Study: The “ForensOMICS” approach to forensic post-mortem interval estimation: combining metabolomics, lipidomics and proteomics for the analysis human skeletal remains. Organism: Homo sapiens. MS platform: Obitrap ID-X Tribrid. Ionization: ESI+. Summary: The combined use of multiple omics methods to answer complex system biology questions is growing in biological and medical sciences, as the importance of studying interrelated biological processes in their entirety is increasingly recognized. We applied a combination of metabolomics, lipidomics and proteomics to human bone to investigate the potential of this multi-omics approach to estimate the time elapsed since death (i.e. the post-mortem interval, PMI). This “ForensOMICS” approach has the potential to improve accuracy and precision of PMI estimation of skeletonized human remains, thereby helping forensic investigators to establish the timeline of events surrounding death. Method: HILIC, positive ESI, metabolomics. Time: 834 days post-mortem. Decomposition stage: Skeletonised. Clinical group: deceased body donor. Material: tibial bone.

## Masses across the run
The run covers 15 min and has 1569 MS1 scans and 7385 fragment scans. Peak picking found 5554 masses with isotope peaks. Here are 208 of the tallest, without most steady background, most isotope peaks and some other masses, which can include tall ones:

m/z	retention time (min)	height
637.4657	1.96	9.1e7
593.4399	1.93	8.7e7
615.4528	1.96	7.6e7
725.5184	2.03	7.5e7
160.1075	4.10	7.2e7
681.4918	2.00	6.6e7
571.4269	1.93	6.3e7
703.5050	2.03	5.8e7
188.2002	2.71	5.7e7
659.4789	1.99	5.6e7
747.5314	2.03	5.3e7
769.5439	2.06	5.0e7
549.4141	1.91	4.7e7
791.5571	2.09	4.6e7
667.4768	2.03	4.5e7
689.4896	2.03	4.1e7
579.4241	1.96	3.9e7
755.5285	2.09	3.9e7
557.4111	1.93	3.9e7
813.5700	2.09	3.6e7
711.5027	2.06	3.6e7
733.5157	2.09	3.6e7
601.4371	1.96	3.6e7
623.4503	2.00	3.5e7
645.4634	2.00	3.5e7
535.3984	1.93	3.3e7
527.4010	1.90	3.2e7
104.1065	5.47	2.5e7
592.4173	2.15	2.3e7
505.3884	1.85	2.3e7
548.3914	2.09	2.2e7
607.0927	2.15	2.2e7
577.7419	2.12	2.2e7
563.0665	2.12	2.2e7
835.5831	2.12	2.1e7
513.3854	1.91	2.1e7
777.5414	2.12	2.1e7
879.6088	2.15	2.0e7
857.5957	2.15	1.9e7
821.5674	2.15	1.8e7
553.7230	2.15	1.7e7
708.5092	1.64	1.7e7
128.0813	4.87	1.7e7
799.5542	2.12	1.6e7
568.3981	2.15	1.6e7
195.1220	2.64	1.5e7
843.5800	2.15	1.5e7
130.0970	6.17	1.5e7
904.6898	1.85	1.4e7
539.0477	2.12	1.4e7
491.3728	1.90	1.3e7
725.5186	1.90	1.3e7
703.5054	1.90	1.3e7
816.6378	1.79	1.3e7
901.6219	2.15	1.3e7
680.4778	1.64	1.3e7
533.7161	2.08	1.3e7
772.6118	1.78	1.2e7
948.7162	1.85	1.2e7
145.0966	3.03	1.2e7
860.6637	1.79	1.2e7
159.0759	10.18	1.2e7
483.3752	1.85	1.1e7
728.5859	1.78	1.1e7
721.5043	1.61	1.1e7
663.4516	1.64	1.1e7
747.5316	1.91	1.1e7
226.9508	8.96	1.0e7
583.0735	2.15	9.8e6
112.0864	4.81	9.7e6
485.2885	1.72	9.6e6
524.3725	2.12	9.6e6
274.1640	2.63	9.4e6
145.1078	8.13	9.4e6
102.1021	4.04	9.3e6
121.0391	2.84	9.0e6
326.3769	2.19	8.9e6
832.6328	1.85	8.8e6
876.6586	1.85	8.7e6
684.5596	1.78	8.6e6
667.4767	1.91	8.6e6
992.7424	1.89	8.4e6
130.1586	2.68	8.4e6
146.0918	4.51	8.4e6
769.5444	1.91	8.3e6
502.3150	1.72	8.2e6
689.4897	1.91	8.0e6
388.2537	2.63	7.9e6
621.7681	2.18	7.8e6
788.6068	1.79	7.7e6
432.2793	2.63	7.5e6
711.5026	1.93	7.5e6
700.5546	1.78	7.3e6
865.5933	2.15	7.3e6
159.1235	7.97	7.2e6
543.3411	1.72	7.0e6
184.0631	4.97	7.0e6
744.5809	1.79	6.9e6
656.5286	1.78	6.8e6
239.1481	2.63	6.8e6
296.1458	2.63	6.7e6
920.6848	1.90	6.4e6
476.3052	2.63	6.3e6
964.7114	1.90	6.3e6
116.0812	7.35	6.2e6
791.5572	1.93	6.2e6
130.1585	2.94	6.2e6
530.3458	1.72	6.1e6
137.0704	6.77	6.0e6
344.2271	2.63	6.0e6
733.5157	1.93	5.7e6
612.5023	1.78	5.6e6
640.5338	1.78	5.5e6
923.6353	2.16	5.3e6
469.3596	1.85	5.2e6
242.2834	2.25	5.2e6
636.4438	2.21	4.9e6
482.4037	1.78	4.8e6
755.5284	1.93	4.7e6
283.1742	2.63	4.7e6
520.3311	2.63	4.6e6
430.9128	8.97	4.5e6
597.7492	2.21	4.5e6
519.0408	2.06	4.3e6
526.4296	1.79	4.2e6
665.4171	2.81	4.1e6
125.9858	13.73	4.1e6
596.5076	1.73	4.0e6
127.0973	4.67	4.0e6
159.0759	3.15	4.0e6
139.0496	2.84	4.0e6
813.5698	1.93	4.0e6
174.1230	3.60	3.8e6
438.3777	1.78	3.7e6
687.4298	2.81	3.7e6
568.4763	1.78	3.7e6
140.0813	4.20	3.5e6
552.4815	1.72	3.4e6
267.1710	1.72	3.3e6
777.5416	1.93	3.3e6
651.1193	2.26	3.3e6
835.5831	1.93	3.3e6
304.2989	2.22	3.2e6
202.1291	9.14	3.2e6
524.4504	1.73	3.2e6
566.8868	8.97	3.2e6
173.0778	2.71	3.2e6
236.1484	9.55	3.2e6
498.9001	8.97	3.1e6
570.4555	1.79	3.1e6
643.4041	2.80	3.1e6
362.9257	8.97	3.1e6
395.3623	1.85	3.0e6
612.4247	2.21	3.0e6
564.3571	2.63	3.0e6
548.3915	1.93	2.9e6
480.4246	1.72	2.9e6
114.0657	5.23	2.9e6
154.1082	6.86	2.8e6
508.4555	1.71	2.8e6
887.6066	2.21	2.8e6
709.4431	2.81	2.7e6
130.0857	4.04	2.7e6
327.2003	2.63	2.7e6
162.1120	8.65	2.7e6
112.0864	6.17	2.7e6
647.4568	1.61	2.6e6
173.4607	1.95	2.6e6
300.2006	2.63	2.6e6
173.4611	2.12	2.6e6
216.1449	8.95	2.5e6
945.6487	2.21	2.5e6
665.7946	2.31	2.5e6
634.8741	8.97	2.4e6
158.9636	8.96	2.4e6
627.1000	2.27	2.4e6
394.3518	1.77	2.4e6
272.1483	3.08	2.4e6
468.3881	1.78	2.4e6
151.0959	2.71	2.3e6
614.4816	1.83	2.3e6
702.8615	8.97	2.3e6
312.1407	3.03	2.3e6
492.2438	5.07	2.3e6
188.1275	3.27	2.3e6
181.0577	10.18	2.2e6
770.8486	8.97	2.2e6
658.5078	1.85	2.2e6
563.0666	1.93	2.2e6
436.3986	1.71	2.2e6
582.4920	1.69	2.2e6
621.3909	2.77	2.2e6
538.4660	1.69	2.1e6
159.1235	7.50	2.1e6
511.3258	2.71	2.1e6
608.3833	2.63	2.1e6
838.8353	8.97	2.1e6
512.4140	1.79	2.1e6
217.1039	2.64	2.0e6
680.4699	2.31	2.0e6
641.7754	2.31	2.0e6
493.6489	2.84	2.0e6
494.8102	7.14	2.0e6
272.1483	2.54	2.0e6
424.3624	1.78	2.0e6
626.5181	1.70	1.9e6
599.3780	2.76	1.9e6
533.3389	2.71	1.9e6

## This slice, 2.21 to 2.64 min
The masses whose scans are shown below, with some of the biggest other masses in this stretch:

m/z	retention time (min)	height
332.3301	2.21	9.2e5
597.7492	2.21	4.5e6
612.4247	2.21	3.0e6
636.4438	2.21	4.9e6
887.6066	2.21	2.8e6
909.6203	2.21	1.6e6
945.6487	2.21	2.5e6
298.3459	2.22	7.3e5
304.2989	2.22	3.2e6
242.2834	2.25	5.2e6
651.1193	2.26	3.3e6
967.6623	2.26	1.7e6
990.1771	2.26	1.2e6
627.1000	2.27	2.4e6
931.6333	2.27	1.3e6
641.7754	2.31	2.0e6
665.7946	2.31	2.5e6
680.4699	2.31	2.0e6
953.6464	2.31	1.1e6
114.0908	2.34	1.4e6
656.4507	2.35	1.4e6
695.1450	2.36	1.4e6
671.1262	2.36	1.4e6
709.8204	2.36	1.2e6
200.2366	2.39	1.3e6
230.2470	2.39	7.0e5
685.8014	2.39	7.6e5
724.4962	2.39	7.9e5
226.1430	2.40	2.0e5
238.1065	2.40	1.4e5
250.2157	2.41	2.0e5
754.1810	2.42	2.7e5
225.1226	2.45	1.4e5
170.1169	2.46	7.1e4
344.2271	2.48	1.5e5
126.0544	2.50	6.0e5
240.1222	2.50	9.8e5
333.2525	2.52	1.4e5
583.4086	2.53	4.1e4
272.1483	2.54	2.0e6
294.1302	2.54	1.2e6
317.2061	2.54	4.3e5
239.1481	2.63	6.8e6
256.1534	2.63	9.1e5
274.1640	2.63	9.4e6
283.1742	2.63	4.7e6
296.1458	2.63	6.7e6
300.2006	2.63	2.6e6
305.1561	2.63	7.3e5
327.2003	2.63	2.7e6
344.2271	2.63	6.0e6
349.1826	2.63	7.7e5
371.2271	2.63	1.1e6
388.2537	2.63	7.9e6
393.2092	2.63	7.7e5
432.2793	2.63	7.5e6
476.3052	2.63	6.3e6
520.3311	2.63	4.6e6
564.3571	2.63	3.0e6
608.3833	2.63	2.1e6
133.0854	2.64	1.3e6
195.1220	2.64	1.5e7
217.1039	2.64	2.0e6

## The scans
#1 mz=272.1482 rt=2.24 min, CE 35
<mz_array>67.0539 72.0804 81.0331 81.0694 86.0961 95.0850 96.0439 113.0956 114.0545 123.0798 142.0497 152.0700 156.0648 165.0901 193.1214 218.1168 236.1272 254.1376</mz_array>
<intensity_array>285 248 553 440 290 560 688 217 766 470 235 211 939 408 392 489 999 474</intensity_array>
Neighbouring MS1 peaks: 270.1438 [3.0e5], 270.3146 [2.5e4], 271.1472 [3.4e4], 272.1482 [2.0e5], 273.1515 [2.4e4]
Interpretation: Ion C13H22NO5+, likely [M+H]+ of C13H21NO5; structure open. Confidence 0.95.
Peaks: 67.0539 C5H7+; 72.0804 C4H10N+; 81.0331 C5H5O+; 81.0694 C6H9+; 86.0961 C5H12N+; 95.0850 C7H11+; 96.0439 C5H6NO+; 113.0956 C7H13O+; 114.0545 C5H8NO2+; 123.0798 C8H11O+; 142.0497 C6H8NO3+; 152.0700 C8H10NO2+; 156.0648 C7H10NO3+; 165.0901 C10H13O2+; 193.1214 C12H17O2+ (CH5NO3 lost); 218.1168 C13H16NO2+ (3 H2O lost); 236.1272 C13H18NO3+ (2 H2O lost); 254.1376 C13H20NO4+ (H2O lost)

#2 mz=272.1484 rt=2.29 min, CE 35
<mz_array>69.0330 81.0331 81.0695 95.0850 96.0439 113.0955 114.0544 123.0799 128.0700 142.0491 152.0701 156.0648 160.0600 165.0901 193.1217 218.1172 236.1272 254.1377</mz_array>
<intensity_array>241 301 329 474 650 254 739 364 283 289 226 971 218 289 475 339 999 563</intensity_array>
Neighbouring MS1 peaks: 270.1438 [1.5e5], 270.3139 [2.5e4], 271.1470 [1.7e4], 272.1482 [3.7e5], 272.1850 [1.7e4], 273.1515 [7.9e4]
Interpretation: Ion C13H22NO5+, likely [M+H]+ of C13H21NO5; structure open. Confidence 0.96.
Peaks: 69.0330 C4H5O+; 81.0331 C5H5O+; 81.0695 C6H9+; 95.0850 C7H11+; 96.0439 C5H6NO+; 113.0955 C7H13O+; 114.0544 C5H8NO2+; 123.0799 C8H11O+; 128.0700 C6H10NO2+; 142.0491 C6H8NO3+; 152.0701 C8H10NO2+; 156.0648 C7H10NO3+; 160.0600 C6H10NO4+; 165.0901 C10H13O2+; 193.1217 C12H17O2+ (CH5NO3 lost); 218.1172 C13H16NO2+ (3 H2O lost); 236.1272 C13H18NO3+ (2 H2O lost); 254.1377 C13H20NO4+ (H2O lost)

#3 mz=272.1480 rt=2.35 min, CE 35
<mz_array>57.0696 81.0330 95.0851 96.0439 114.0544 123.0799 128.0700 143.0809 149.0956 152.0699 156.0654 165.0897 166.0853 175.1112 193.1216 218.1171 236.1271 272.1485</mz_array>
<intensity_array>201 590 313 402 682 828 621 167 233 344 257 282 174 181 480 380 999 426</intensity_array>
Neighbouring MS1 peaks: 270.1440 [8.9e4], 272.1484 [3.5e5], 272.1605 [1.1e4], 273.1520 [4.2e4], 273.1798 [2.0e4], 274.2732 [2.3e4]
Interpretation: Ion C13H22NO5+, likely [M+H]+ of C13H21NO5; structure open. Confidence 0.79.
Peaks: 57.0696 C4H9+; 81.0330 C5H5O+; 95.0851 C7H11+; 96.0439 C5H6NO+; 114.0544 C5H8NO2+; 123.0799 C8H11O+; 128.0700 C6H10NO2+; 149.0956 C10H13O+; 152.0699 C8H10NO2+; 156.0654 C7H10NO3+; 165.0897 C10H13O2+; 166.0853 C9H12NO2+; 175.1112 C12H15O+; 193.1216 C12H17O2+ (CH5NO3 lost); 218.1171 C13H16NO2+ (3 H2O lost); 236.1271 C13H18NO3+ (2 H2O lost); 272.1485 C13H22NO5+ precursor

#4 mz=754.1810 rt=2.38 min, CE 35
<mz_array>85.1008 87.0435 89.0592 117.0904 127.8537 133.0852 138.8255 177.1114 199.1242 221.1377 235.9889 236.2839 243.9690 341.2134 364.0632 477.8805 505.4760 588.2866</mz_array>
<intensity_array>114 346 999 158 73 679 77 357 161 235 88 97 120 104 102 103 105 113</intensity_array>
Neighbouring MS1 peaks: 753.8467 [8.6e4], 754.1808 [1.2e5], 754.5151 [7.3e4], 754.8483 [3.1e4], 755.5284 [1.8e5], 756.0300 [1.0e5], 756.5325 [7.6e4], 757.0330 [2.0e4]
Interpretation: Formula: undetermined. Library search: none. The spectrum may be mixed.

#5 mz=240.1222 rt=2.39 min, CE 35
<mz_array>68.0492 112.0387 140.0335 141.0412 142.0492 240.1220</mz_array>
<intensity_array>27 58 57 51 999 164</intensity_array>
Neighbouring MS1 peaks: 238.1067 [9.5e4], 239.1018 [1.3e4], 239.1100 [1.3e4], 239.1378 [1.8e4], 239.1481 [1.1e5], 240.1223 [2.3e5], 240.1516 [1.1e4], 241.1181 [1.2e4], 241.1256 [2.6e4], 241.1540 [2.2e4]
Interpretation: The ion is C12H18NO4+. Confidence 1.00.
Peaks: 112.0387 C5H6NO2+; 140.0335 C6H6NO3+; 142.0492 C6H8NO3+ (C6H10O lost); 240.1220 C12H18NO4+ precursor

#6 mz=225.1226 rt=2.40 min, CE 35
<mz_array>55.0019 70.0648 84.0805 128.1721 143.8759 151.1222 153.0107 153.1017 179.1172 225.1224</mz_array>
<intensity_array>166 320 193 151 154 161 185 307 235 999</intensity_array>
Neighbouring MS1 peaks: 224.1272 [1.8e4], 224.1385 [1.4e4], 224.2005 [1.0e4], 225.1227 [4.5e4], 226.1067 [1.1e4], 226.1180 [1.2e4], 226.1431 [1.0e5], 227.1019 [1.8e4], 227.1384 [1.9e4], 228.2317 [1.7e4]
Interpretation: The ion is C11H17N2O3+. Confidence 0.95.
Peaks: 70.0648 C4H8N+; 84.0805 C5H10N+; 151.1222 C9H15N2+ (C2H2O3 lost); 153.1017 C8H13N2O+ (C3H4O2 lost); 179.1172 C10H15N2O+ (CH2O2 lost); 225.1224 C11H17N2O3+ precursor

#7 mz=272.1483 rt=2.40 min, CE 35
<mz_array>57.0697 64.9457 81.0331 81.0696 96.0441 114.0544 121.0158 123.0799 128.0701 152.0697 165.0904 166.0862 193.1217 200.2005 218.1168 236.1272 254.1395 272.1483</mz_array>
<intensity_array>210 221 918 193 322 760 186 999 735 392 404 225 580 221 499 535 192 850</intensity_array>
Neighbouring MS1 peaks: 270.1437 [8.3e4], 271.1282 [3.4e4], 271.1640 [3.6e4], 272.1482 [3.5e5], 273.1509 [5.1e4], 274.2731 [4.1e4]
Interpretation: Ion C13H22NO5+, likely [M+H]+ of C13H21NO5; structure open. Confidence 0.78.
Peaks: 57.0697 C4H9+; 81.0331 C5H5O+; 81.0696 C6H9+; 96.0441 C5H6NO+; 114.0544 C5H8NO2+; 123.0799 C8H11O+; 128.0701 C6H10NO2+; 152.0697 C8H10NO2+; 165.0904 C10H13O2+; 166.0862 C9H12NO2+; 193.1217 C12H17O2+ (CH5NO3 lost); 218.1168 C13H16NO2+ (3 H2O lost); 236.1272 C13H18NO3+ (2 H2O lost); 272.1483 C13H22NO5+ precursor

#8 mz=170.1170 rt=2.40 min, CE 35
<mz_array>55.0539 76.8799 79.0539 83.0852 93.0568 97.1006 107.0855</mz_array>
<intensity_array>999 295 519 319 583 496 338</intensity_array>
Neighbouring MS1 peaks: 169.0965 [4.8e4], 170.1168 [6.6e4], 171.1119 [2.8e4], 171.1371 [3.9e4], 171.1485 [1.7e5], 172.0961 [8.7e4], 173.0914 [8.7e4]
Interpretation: The ion is C9H16NO2+. Confidence 1.00.
Peaks: 55.0539 C4H7+; 79.0539 C6H7+ (C3H9NO2 lost); 83.0852 C6H11+ (C3H5NO2 lost); 93.0568 C6H7N+•; 97.1006 C7H13+ (C2H3NO2 lost); 107.0855 C8H11+ (CH5NO2 lost)

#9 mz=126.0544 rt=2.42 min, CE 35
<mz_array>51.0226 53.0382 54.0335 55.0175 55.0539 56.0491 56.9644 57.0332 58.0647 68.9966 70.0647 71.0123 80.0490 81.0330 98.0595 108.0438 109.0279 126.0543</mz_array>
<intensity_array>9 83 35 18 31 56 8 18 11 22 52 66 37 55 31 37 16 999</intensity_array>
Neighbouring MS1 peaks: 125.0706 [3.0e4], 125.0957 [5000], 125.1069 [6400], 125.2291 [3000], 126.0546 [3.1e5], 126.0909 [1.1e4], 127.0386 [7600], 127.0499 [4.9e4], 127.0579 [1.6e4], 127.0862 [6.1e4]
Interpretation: The ion is C6H8NO2+. Possibly formed in the source. Confidence 1.00.
Peaks: 51.0226 C4H3+ (C2H5NO2 lost); 53.0382 C4H5+ (C2H3NO2 lost); 54.0335 C3H4N+ (C3H4O2 lost); 55.0175 C3H3O+ (C3H5NO lost); 55.0539 C4H7+ (C2HNO2 lost); 56.0491 C3H6N+ (C3H2O2 lost); 57.0332 C3H5O+ (C3H3NO lost); 68.9966 C3HO2+ (C3H7N lost); 70.0647 C4H8N+ (C2O2 lost); 71.0123 C3H3O2+ (C3H5N lost); 80.0490 C5H6N+ (CH2O2 lost); 81.0330 C5H5O+ (CH3NO lost); 98.0595 C5H8NO+ (CO lost); 108.0438 C6H6NO+ (H2O lost); 109.0279 C6H5O2+ (NH3 lost); 126.0543 C6H8NO2+ precursor

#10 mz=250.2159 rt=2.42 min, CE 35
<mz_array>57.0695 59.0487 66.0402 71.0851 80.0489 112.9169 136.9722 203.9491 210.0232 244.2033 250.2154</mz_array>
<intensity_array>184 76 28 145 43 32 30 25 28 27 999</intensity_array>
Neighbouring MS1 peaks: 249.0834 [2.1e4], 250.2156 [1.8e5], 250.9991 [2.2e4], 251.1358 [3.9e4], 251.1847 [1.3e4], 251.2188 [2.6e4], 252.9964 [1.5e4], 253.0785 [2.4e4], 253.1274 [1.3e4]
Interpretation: Tentative composition C16H28NO+. Confidence 0.85.
Peaks: 57.0695 C4H9+; 59.0487 C3H7O+; 71.0851 C5H11+; 80.0489 C5H6N+; 250.2154 C16H28NO+ precursor

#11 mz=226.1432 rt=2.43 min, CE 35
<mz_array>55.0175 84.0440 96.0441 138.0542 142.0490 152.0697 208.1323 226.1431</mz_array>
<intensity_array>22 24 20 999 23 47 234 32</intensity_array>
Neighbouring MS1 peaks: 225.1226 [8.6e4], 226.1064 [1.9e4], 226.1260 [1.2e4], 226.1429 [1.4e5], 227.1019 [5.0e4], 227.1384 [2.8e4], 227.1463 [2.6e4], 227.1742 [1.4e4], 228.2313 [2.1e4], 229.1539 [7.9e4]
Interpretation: Ion C12H20NO3+, likely [M+H]+ of C12H19NO3; structure open. Confidence 0.99.
Peaks: 138.0542 C7H8NO2+ (C5H12O lost); 152.0697 C8H10NO2+ (C4H10O lost); 208.1323 C12H18NO2+ (H2O lost); 226.1431 C12H20NO3+ precursor

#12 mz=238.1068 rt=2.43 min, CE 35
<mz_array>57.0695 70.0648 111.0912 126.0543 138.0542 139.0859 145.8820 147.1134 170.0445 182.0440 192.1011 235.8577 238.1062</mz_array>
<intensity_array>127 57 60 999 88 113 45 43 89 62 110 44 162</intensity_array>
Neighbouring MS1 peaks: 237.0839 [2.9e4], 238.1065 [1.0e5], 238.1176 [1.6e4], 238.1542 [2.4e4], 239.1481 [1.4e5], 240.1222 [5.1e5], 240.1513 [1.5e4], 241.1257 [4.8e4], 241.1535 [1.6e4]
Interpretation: Ion C12H16NO4+, likely [M+H]+ of C12H15NO4; structure open. Confidence 0.82.
Ranked candidates for C12H15NO4 [M+H]+: CC1=CC(=O)C2(OC2C(=O)CC(C)C)C(=O)N1 (0.41); Fruit rot toxin A, CCC(C)C(=O)C1OC12C(=O)C=C(C)N=C2O (0.14); Isoflavipucine, Cc1cc2c(c(O)n1)OC(C(=O)CC(C)C)O2 (0.08); something else (0.37)
Peaks: 57.0695 C4H9+; 70.0648 C4H8N+; 126.0543 C6H8NO2+; 138.0542 C7H8NO2+; 170.0445 C7H8NO4+ (C5H8 lost); 182.0440 C8H8NO4+ (C4H8 lost); 192.1011 C11H14NO2+ (CH2O2 lost); 238.1062 C12H16NO4+ precursor

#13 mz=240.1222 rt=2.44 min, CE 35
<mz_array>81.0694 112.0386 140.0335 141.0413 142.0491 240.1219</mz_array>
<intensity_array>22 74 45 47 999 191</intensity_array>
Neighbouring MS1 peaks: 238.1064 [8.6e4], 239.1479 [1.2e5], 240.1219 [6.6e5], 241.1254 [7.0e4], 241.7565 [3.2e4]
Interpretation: C12H17NO4, seen as [M+H]+. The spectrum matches Dihydroisoflavipucine, Cc1cc2c(c(=O)[nH]1)OC(C(O)CC(C)C)O2 (MSI level 2).
Peaks: 81.0694 C6H9+; 112.0386 C5H6NO2+; 140.0335 C6H6NO3+; 142.0491 C6H8NO3+ (C6H10O lost); 240.1219 C12H18NO4+ precursor

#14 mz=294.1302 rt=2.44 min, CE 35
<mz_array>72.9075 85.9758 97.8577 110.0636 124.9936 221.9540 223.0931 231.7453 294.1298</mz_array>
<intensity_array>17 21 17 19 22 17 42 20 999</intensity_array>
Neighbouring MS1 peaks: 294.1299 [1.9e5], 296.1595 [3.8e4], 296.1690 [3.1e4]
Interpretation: This mass peaks at the same time as that of scan 1, and the two masses fit one molecule, C13H21NO5, as [M+H]+ there and [M+Na]+ here. That would make the ion C13H21NNaO5+.

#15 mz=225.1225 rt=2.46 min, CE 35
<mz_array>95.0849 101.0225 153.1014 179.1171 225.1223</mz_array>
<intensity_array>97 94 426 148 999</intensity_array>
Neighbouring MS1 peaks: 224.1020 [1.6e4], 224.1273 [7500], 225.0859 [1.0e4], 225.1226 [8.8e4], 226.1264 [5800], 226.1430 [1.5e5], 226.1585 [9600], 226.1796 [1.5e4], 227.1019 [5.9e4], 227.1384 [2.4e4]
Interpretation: Ion C11H17N2O3+, likely [M+H]+ of C11H16N2O3; structure open. Confidence 0.75.
Peaks: 95.0849 C7H11+; 101.0225 C4H5O3+; 153.1014 C8H13N2O+ (C3H4O2 lost); 179.1171 C10H15N2O+ (CH2O2 lost); 225.1223 C11H17N2O3+ precursor

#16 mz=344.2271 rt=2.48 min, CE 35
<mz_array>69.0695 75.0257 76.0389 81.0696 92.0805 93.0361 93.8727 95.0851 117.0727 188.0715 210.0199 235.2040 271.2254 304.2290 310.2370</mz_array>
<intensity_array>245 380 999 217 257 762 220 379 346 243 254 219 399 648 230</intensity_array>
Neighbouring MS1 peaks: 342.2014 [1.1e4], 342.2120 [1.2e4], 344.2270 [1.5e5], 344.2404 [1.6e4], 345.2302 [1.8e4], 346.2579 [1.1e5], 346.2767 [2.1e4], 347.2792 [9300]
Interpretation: The ion is C14H34NO8+. A better scan would help confirm this. Much of the strong signal is not assigned to this ion.

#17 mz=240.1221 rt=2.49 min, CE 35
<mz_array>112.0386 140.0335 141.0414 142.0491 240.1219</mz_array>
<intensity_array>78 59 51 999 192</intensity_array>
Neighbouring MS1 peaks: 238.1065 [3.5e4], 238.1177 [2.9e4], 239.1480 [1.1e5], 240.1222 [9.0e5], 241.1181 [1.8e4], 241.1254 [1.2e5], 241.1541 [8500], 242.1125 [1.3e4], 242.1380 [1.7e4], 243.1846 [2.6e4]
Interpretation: C12H17NO4, seen as [M+H]+. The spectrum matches Dihydroisoflavipucine, Cc1cc2c(c(=O)[nH]1)OC(C(O)CC(C)C)O2 (MSI level 2).
Peaks: 112.0386 C5H6NO2+; 140.0335 C6H6NO3+; 142.0491 C6H8NO3+ (C6H10O lost); 240.1219 C12H18NO4+ precursor

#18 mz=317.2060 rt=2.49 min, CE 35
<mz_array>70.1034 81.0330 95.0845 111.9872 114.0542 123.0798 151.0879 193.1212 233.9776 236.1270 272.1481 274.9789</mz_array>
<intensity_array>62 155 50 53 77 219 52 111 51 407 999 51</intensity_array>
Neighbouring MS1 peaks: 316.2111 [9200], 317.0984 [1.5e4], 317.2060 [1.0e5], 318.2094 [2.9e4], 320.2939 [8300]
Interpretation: Tentative composition C15H29N2O5+. Confidence 0.80.
Peaks: 81.0330 C5H5O+; 95.0845 C7H11+; 114.0542 C5H8NO2+; 123.0798 C8H11O+; 193.1212 C12H17O2+; 236.1270 C13H18NO3+; 272.1481 C13H22NO5+ (C2H7N lost)

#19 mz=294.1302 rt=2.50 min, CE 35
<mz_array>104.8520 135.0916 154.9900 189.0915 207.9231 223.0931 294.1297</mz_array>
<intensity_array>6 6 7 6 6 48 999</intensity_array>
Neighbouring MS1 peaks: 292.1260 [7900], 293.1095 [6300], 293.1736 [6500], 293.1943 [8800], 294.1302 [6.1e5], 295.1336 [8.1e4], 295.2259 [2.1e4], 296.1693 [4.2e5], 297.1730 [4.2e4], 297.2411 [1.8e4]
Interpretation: This mass peaks at the same time as that of scan 1, and the two masses fit one molecule, C13H21NO5, as [M+H]+ there and [M+Na]+ here. That would make the ion C13H21NNaO5+.
Peaks: 223.0931 C10H16NaO4+ (C3H5NO lost); 294.1297 C13H21NNaO5+ precursor

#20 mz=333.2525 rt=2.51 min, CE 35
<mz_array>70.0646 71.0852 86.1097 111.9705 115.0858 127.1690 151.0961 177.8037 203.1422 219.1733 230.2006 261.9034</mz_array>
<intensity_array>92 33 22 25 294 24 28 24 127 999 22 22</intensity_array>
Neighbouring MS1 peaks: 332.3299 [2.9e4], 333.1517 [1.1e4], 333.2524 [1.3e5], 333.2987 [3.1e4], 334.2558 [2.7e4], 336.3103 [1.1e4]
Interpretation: Ion C20H33N2O2+, likely [M+H]+ of C20H32N2O2; structure open. Confidence 0.96.
Peaks: 70.0646 C4H8N+; 115.0858 C5H11N2O+; 203.1422 C14H19O+; 219.1733 C15H23O+

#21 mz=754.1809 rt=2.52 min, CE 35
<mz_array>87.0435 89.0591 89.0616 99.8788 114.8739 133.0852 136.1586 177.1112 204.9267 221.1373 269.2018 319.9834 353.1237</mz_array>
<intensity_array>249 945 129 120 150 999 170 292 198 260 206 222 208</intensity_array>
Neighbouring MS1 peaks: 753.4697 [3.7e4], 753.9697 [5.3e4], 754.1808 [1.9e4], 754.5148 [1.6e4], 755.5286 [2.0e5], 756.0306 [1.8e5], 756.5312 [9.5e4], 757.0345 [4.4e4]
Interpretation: Formula: undetermined. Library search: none. The spectrum may be mixed.

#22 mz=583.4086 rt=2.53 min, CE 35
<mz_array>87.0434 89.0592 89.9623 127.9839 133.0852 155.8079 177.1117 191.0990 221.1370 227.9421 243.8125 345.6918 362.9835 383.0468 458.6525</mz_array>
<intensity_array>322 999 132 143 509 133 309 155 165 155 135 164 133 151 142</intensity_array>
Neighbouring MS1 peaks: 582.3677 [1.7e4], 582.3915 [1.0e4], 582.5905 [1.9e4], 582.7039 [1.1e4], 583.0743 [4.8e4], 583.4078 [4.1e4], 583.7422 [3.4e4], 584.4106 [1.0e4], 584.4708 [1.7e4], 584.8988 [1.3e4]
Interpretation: Formula: undetermined. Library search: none. The spectrum may be mixed.

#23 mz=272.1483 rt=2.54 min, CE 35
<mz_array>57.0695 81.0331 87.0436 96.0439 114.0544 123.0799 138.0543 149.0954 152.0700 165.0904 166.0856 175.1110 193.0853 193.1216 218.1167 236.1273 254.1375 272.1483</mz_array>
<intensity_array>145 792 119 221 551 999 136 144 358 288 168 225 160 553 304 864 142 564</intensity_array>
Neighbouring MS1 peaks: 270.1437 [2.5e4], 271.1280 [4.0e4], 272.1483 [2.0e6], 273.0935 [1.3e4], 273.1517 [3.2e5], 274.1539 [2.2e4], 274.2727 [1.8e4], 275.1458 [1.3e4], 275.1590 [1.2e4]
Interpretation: The ion is C13H22NO5+. Confidence 0.99.
Peaks: 57.0695 C4H9+; 81.0331 C5H5O+; 87.0436 C4H7O2+; 96.0439 C5H6NO+; 114.0544 C5H8NO2+; 123.0799 C8H11O+; 138.0543 C7H8NO2+; 149.0954 C10H13O+; 152.0700 C8H10NO2+; 165.0904 C10H13O2+; 166.0856 C9H12NO2+; 175.1110 C12H15O+; 193.0853 C11H13O3+; 193.1216 C12H17O2+ (CH5NO3 lost); 218.1167 C13H16NO2+ (3 H2O lost); 236.1273 C13H18NO3+ (2 H2O lost); 254.1375 C13H20NO4+ (H2O lost); 272.1483 C13H22NO5+ precursor

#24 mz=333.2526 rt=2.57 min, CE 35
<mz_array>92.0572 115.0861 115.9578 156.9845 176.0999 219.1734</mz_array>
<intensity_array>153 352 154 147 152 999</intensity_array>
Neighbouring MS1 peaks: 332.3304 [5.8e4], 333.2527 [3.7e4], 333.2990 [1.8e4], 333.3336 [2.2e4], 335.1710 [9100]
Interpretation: Tentative composition C20H33N2O2+. Confidence 0.70. The spectrum may be mixed.
Peaks: 115.0861 C5H11N2O+; 219.1734 C15H23O+

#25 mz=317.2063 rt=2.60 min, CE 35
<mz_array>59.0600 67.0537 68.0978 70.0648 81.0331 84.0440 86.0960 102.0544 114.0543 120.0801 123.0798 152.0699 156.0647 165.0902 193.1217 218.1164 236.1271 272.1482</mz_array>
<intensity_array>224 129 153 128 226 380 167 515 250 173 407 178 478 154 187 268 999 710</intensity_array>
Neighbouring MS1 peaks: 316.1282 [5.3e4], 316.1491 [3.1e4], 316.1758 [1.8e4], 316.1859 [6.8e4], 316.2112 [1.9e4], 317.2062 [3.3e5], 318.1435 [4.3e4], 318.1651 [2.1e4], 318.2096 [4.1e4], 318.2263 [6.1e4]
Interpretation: Tentative composition C15H29N2O5+. A better scan would help confirm this. Confidence 0.78.
Peaks: 59.0600 C2H7N2+; 67.0537 C5H7+; 70.0648 C4H8N+; 81.0331 C5H5O+; 84.0440 C4H6NO+; 86.0960 C5H12N+; 102.0544 C4H8NO2+; 114.0543 C5H8NO2+; 120.0801 C8H10N+; 123.0798 C8H11O+; 152.0699 C8H10NO2+; 156.0647 C7H10NO3+; 165.0902 C10H13O2+; 193.1217 C12H17O2+; 218.1164 C13H16NO2+; 236.1271 C13H18NO3+; 272.1482 C13H22NO5+ (C2H7N lost)

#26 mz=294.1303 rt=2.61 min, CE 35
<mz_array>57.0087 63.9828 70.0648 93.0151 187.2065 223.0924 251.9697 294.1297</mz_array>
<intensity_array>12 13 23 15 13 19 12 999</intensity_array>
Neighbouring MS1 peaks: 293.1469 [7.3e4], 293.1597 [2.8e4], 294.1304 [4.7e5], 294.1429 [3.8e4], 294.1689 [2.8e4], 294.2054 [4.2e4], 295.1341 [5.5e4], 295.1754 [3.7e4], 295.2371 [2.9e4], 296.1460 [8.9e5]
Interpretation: This mass peaks at the same time as that of scan 1, and the two masses fit one molecule, C13H21NO5, as [M+H]+ there and [M+Na]+ here. The ion is then C13H21NNaO5+.

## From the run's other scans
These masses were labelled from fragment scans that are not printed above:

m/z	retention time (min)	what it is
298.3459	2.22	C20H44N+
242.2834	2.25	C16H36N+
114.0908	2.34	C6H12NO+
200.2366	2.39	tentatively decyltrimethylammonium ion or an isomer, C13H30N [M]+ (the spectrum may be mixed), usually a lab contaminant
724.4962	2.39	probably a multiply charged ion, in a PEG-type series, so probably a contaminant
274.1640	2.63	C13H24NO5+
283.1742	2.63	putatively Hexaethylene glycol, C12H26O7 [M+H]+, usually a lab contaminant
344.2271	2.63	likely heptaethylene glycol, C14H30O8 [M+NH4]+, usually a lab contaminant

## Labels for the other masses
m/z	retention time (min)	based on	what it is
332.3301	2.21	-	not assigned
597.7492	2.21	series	likely a PEG-type polymer or detergent, one of a series 44.026 Da apart in neutral mass
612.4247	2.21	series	likely a PEG-type polymer or detergent, one of a series 44.026 Da apart in neutral mass
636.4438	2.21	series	likely a PEG-type polymer or detergent, one of a series 44.026 Da apart in neutral mass
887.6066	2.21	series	likely a PEG-type polymer or detergent, one of a series 44.026 Da apart in neutral mass
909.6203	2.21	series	likely a PEG-type polymer or detergent, one of a series 44.026 Da apart in neutral mass
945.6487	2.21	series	likely a PEG-type polymer or detergent, one of a series 44.026 Da apart in neutral mass
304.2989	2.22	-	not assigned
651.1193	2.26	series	likely a PEG-type polymer or detergent, one of a series 44.026 Da apart in neutral mass
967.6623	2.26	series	likely a PEG-type polymer or detergent, one of a series 44.026 Da apart in neutral mass
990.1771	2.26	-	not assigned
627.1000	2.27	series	likely a PEG-type polymer or detergent, one of a series 44.026 Da apart in neutral mass
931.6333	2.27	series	likely a PEG-type polymer or detergent, one of a series 44.026 Da apart in neutral mass
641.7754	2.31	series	likely a PEG-type polymer or detergent, one of a series 44.026 Da apart in neutral mass
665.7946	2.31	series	likely a PEG-type polymer or detergent, one of a series 44.026 Da apart in neutral mass
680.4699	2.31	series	likely a PEG-type polymer or detergent, one of a series 44.026 Da apart in neutral mass
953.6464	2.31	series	likely a PEG-type polymer or detergent, one of a series 44.026 Da apart in neutral mass
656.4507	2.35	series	likely a PEG-type polymer or detergent, one of a series 44.026 Da apart in neutral mass
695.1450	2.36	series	likely a PEG-type polymer or detergent, one of a series 44.026 Da apart in neutral mass
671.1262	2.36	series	likely a PEG-type polymer or detergent, one of a series 44.026 Da apart in neutral mass
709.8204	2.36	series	likely a PEG-type polymer or detergent, one of a series 44.026 Da apart in neutral mass
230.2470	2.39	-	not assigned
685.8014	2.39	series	likely a PEG-type polymer or detergent, one of a series 44.026 Da apart in neutral mass
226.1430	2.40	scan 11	probably C12H19NO3 [M+H]+
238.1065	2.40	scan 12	probably C12H15NO4 [M+H]+
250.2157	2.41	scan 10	tentatively C16H28NO+
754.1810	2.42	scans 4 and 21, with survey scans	probably an isotope peak of 753.8466
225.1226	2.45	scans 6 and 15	probably C11H16N2O3 [M+H]+
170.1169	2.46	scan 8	C9H16NO2+
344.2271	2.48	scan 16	probably C14H34NO8+ (the spectrum may be mixed)
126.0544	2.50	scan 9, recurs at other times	C6H8NO2+ (perhaps background, or a peak's tail)
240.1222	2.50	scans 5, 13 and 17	putatively Dihydroisoflavipucine, C12H17NO4 [M+H]+
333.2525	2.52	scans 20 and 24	probably C20H32N2O2 [M+H]+
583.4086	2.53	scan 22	not assigned
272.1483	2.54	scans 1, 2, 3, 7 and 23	probably C13H21NO5 [M+H]+
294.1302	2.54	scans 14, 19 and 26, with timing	probably [M+Na]+ of the molecule that gives 272.1483 (C13H21NO5)
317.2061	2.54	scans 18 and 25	tentatively C15H29N2O5+
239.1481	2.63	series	likely a PEG-type polymer or detergent, one of a series 44.026 Da apart in neutral mass
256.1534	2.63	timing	probably [M+H-H2O]+ of the molecule that gives 274.1640 (C13H23NO5)
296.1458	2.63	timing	probably [M+Na]+ of the molecule that gives 274.1640 (C13H23NO5)
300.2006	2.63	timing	probably [M+NH4]+ of the molecule that gives 283.1742 (putatively Hexaethylene glycol), usually a lab contaminant
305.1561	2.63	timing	probably [M+Na]+ of the molecule that gives 283.1742 (putatively Hexaethylene glycol), usually a lab contaminant
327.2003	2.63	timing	probably [M+H]+ of the molecule that gives 344.2271 (likely heptaethylene glycol), usually a lab contaminant
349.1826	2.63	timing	probably [M+Na]+ of the molecule that gives 344.2271 (likely heptaethylene glycol), usually a lab contaminant
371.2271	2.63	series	likely a PEG-type polymer or detergent, one of a series 44.026 Da apart in neutral mass
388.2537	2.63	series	likely a PEG-type polymer or detergent, one of a series 44.026 Da apart in neutral mass
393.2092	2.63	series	likely a PEG-type polymer or detergent, one of a series 44.026 Da apart in neutral mass
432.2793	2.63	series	likely a PEG-type polymer or detergent, one of a series 44.026 Da apart in neutral mass
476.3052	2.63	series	likely a PEG-type polymer or detergent, one of a series 44.026 Da apart in neutral mass
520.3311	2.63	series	likely a PEG-type polymer or detergent, one of a series 44.026 Da apart in neutral mass
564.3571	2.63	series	likely a PEG-type polymer or detergent, one of a series 44.026 Da apart in neutral mass
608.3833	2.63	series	likely a PEG-type polymer or detergent, one of a series 44.026 Da apart in neutral mass
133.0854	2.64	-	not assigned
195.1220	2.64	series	likely a PEG-type polymer or detergent, one of a series 44.026 Da apart in neutral mass
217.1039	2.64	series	likely a PEG-type polymer or detergent, one of a series 44.026 Da apart in neutral mass

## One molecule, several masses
- At 2.54 min, 2 masses probably come from one molecule, C13H21NO5: 272.1483 [M+H]+ and 294.1302 [M+Na]+.
- At 2.63 min, 3 masses probably come from one molecule, likely heptaethylene glycol (C14H30O8), usually a lab contaminant: 344.2271 [M+NH4]+, 327.2003 [M+H]+ and 349.1826 [M+Na]+.
- At 2.63 min, 3 masses probably come from one molecule, putatively Hexaethylene glycol (C12H26O7), usually a lab contaminant: 283.1742 [M+H]+, 305.1561 [M+Na]+ and 300.2006 [M+NH4]+.
- At 2.63 min, 3 masses probably come from one molecule, C13H23NO5: 274.1640 [M+H]+, 296.1458 [M+Na]+ and 256.1534 [M+H-H2O]+.